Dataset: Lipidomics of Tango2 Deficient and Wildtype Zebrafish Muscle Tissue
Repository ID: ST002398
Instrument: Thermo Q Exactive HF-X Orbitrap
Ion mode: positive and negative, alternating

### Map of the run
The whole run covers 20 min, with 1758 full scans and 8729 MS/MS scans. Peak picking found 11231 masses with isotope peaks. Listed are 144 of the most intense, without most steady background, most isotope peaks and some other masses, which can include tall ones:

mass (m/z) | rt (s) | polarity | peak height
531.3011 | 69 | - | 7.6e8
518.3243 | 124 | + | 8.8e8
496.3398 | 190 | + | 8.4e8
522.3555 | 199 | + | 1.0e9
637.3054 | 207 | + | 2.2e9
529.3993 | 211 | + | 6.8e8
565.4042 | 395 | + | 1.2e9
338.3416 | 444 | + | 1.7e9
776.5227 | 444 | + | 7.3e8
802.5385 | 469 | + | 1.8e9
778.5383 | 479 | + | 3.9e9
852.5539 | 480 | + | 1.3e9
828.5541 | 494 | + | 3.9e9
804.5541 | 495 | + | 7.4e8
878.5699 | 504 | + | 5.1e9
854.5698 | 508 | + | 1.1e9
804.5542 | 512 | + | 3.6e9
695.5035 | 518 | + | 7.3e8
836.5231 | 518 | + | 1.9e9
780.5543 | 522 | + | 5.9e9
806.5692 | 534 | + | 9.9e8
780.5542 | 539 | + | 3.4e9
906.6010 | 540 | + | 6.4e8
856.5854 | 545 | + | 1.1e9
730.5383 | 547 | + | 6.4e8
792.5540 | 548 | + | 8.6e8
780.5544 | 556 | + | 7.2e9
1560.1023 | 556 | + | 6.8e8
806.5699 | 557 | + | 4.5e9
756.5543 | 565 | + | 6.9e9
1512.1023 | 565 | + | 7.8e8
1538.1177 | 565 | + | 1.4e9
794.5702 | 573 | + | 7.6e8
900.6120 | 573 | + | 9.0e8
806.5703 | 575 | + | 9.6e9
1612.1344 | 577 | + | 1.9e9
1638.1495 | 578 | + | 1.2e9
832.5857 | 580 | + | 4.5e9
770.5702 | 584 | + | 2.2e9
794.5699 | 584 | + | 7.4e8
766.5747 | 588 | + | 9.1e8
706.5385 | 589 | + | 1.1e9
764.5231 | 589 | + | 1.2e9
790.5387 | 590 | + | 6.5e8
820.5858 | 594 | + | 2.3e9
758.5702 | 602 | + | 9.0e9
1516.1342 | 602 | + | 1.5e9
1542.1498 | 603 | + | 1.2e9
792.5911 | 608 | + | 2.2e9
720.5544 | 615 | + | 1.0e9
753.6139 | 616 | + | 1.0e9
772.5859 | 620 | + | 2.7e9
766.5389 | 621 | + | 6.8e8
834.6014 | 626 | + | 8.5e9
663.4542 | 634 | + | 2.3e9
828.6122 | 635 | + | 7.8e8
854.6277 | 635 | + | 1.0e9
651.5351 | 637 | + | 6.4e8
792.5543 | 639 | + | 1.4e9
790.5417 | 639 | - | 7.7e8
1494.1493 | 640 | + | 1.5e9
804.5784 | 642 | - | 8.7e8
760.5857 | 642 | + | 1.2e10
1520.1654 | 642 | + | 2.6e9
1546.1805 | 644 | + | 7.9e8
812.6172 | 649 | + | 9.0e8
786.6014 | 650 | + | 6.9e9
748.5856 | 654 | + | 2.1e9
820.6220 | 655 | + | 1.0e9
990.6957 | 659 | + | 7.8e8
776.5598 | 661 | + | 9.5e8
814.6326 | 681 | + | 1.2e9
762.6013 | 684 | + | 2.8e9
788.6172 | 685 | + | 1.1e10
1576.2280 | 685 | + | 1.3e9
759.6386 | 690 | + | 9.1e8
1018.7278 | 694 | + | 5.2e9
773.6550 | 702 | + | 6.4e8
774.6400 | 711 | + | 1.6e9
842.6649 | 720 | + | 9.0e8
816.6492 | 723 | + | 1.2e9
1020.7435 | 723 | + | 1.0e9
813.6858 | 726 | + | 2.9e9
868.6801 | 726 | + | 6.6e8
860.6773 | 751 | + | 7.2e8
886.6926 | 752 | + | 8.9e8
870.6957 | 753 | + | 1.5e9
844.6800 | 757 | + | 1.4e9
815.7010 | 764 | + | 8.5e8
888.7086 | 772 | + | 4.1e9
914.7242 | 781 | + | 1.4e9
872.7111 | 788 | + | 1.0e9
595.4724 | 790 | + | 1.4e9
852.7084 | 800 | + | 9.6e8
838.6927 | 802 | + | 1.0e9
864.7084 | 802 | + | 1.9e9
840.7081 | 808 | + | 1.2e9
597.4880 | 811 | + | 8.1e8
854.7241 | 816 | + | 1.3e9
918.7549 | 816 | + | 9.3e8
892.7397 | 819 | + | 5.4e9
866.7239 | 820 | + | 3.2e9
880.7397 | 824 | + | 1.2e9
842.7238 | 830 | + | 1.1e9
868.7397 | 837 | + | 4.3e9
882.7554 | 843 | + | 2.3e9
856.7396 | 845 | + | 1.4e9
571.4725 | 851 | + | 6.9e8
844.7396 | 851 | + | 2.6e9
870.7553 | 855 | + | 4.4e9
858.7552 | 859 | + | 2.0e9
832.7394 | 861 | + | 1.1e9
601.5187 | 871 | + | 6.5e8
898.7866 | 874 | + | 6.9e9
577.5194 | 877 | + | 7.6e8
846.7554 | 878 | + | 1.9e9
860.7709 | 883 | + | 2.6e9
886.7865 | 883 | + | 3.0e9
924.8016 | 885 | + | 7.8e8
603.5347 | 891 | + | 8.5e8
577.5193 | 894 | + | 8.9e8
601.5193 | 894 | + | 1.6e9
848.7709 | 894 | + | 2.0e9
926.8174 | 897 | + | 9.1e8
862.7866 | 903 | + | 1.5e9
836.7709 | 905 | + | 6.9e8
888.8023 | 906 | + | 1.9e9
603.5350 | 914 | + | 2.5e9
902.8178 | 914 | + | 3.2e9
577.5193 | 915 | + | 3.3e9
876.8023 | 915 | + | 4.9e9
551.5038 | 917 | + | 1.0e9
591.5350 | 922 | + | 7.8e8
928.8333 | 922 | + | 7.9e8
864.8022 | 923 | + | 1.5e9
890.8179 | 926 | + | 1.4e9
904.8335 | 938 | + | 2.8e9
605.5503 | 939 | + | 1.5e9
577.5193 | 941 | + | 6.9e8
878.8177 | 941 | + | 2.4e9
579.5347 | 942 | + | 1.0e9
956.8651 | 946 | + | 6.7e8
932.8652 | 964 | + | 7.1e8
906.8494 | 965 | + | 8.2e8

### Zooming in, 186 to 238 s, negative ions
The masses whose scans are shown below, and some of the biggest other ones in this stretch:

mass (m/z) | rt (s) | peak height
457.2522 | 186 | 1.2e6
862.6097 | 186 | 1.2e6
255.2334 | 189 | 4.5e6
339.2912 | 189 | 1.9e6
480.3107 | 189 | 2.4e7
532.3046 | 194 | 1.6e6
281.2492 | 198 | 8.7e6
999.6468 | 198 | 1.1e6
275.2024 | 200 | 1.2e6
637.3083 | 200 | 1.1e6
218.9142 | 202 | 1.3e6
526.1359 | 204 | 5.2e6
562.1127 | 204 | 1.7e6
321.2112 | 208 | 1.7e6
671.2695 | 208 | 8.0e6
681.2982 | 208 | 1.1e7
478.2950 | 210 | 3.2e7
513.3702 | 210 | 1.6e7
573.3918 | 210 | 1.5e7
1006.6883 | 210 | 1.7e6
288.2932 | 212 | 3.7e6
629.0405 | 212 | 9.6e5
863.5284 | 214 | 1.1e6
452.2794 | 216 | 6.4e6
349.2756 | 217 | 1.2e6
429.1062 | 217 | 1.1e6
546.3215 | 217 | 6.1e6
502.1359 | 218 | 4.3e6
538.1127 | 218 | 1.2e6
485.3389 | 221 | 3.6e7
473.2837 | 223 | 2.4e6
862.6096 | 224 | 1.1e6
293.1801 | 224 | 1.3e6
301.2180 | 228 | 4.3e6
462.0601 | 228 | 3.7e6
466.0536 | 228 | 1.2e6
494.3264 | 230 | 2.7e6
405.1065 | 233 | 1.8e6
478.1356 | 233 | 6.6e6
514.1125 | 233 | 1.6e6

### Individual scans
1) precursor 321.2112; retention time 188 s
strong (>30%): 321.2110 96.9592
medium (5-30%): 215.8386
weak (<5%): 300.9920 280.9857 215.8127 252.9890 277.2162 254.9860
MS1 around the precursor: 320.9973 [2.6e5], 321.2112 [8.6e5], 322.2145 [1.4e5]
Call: C16H33O4S-; most likely C16H34O4S as [M-H]-. No structure assigned.

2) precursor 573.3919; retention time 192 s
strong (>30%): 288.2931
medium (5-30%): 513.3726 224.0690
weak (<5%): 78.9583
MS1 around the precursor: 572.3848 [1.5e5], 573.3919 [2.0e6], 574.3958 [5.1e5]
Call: Neutral losses: C2H4O2 to 513.3726. Ranked ion formulas (unconfirmed): C25H57N4O8S- 0.16.

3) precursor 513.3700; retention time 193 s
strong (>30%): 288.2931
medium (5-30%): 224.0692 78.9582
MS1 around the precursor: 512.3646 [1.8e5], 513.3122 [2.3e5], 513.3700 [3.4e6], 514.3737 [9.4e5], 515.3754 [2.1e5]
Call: Ranked ion formulas (unconfirmed): C23H53N4O6S- 0.59.

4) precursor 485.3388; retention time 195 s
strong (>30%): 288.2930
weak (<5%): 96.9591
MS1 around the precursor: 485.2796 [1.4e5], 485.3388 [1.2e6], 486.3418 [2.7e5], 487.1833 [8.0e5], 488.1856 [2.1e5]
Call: Ranked ion formulas (unconfirmed): C29H45N2O4- 0.35.

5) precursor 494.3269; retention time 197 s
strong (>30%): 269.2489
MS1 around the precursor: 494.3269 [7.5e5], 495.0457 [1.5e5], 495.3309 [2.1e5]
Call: C24H49NO7P-; most likely C24H50NO7P as [M-H]-. No structure assigned.

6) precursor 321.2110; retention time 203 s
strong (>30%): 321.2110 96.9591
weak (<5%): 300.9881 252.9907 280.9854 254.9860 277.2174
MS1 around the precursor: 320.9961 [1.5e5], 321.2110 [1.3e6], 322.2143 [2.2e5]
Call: Best ion formula, uncertain: C16H33O4S-.

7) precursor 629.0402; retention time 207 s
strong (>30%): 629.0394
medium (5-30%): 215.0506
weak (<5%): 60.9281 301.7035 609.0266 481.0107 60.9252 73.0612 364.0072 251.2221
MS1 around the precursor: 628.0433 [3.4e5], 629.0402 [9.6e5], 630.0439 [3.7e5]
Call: Ranked ion formulas (unconfirmed): C20H22O21P- 0.17.

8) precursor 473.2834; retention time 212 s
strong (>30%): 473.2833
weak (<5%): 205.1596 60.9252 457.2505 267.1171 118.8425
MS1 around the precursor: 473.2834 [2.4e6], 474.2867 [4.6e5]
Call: Best ion formula, uncertain: C28H42O4P-. This scan alone may not settle the call.

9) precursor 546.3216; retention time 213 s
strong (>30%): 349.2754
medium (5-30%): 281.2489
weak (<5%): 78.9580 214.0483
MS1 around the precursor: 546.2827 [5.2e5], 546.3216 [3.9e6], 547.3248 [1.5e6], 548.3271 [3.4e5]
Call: Assigned ions: 349.2754 C22H37O3-, 281.2489 C18H33O2-. C27H49NO8P-; most likely C27H50NO8P as [M-H]-. No structure assigned.
Ranked candidates for C27H50NO8P [M-H]-: CCCCCc1oc(CCCCCCCCCCC(=O)OCC(O)COP(=O)(O)OCCN)c(C)c1C (in silico), p=9%; CCCCCc1oc(CCCCCCCCCCC(=O)OC(CO)COP(=O)(O)OCCN)c(C)c1C (in silico), p=4%; none of these, p=87%

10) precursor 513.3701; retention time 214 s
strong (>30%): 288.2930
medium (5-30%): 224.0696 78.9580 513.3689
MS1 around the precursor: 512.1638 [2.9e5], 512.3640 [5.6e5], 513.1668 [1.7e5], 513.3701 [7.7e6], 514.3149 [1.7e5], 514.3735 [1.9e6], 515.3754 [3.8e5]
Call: Ranked ion formulas (unconfirmed): C23H53N4O6S- 0.51.

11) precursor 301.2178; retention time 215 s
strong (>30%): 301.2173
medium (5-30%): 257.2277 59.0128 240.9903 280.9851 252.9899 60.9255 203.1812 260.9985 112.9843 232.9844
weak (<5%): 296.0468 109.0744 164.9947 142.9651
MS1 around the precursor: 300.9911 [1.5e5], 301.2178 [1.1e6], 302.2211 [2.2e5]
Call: Neutral losses: CO2 to 257.2277. Assigned product ions: 257.2277 C19H29-, 203.1812 C15H23-. A weak lead: FA 20:5, C20H30O2, [M-H]-.

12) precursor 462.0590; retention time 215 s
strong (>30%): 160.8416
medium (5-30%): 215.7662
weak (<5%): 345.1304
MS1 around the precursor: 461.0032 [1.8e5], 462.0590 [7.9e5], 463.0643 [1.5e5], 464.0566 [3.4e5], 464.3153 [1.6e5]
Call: Likely inorganic or metal-containing ion.

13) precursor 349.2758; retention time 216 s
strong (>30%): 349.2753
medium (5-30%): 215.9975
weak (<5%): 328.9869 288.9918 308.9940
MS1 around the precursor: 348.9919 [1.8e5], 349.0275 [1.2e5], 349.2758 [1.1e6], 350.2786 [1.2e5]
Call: Comes out with scan 9, whose fragments include this mass, so it may be a piece broken off in the ion source. Going by this scan only: Best ion formula, uncertain: C22H37O3-. This scan alone may not settle the call.

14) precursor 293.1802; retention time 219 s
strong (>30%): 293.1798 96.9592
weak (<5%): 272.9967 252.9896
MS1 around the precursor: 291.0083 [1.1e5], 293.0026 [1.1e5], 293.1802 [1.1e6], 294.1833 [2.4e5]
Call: C14H29O4S-; most likely C14H30O4S as [M-H]-. No structure assigned.

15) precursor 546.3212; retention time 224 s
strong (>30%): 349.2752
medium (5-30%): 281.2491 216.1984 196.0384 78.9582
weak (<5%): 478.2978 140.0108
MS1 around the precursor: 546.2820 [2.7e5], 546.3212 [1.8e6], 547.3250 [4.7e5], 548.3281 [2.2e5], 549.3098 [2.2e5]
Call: Assigned product ions: 349.2752 C22H37O3-, 281.2491 C18H33O2-, 216.1984 C12H26NO2-. C27H49NO8P-; most likely C27H50NO8P as [M-H]-. No structure assigned. Likely class: Glycerophospholipids.
Ranked candidates for C27H50NO8P [M-H]-: CCCCCc1oc(CCCCCCCCCCC(=O)OCC(O)COP(=O)(O)OCCN)c(C)c1C (in silico), p=9%; CCCCCc1oc(CCCCCCCCCCC(=O)OC(CO)COP(=O)(O)OCCN)c(C)c1C (in silico), p=4%; none of these, p=87%

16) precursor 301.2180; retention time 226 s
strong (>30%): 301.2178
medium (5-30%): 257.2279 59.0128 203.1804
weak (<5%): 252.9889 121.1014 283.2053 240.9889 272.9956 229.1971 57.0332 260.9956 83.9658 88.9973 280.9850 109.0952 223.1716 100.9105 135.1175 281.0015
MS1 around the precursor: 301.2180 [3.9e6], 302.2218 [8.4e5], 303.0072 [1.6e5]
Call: Neutral losses: CO2 to 257.2279. The ion is C20H29O2-. This scan alone may not settle the call.

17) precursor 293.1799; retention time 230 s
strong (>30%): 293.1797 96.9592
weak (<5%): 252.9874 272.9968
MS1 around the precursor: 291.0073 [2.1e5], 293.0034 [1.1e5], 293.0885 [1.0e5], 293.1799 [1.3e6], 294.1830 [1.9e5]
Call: C14H29O4S-; most likely C14H30O4S as [M-H]-. No structure assigned.

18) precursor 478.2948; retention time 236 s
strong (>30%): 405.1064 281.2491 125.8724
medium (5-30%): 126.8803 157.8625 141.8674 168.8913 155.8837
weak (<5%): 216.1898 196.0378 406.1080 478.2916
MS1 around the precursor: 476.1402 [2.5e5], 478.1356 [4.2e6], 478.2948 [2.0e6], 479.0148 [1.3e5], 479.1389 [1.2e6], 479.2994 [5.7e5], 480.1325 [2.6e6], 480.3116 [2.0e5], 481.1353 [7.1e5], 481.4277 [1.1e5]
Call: The ion is C23H45NO7P-. Much of the strong signal is not assigned to this ion. The spectrum may be mixed.

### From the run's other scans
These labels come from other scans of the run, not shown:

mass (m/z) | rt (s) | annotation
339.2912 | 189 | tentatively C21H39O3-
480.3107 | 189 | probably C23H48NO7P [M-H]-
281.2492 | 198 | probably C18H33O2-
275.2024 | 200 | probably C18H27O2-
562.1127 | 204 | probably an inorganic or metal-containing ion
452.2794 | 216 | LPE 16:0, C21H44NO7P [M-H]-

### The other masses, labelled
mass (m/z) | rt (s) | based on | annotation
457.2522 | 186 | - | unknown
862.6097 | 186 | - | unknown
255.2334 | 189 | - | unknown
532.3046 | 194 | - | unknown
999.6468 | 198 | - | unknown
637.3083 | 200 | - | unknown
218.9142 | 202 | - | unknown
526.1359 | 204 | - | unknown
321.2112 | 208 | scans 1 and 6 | probably C16H34O4S [M-H]-
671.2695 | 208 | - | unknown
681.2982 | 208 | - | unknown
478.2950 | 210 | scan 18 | probably C23H45NO7P- (the spectrum may be mixed)
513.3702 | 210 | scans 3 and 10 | unknown
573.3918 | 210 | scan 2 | unknown
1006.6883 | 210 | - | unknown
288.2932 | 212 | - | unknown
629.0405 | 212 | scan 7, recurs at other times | unknown (perhaps background, or a peak's tail)
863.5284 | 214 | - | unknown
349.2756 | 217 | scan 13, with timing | C22H37O3-, probably an in-source fragment of the molecule that gives 546.3215 (C27H50NO8P)
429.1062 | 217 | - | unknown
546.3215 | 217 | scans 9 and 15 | probably C27H50NO8P [M-H]-
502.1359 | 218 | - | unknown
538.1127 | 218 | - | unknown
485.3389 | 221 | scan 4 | unknown
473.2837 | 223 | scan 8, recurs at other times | tentatively C28H42O4P- (perhaps background, or a peak's tail)
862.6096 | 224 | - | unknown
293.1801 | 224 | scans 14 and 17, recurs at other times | probably C14H30O4S [M-H]- (perhaps background, or a peak's tail)
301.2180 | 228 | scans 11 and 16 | tentatively FA 20:5, C20H30O2 [M-H]-
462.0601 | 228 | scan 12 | probably an inorganic or metal-containing ion
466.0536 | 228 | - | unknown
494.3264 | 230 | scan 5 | probably C24H50NO7P [M-H]-
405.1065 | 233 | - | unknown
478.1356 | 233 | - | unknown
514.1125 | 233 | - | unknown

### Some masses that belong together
- At 217 s, 2 masses probably come from one molecule, C27H50NO8P: 546.3215 [M-H]- and 349.2756 fragment.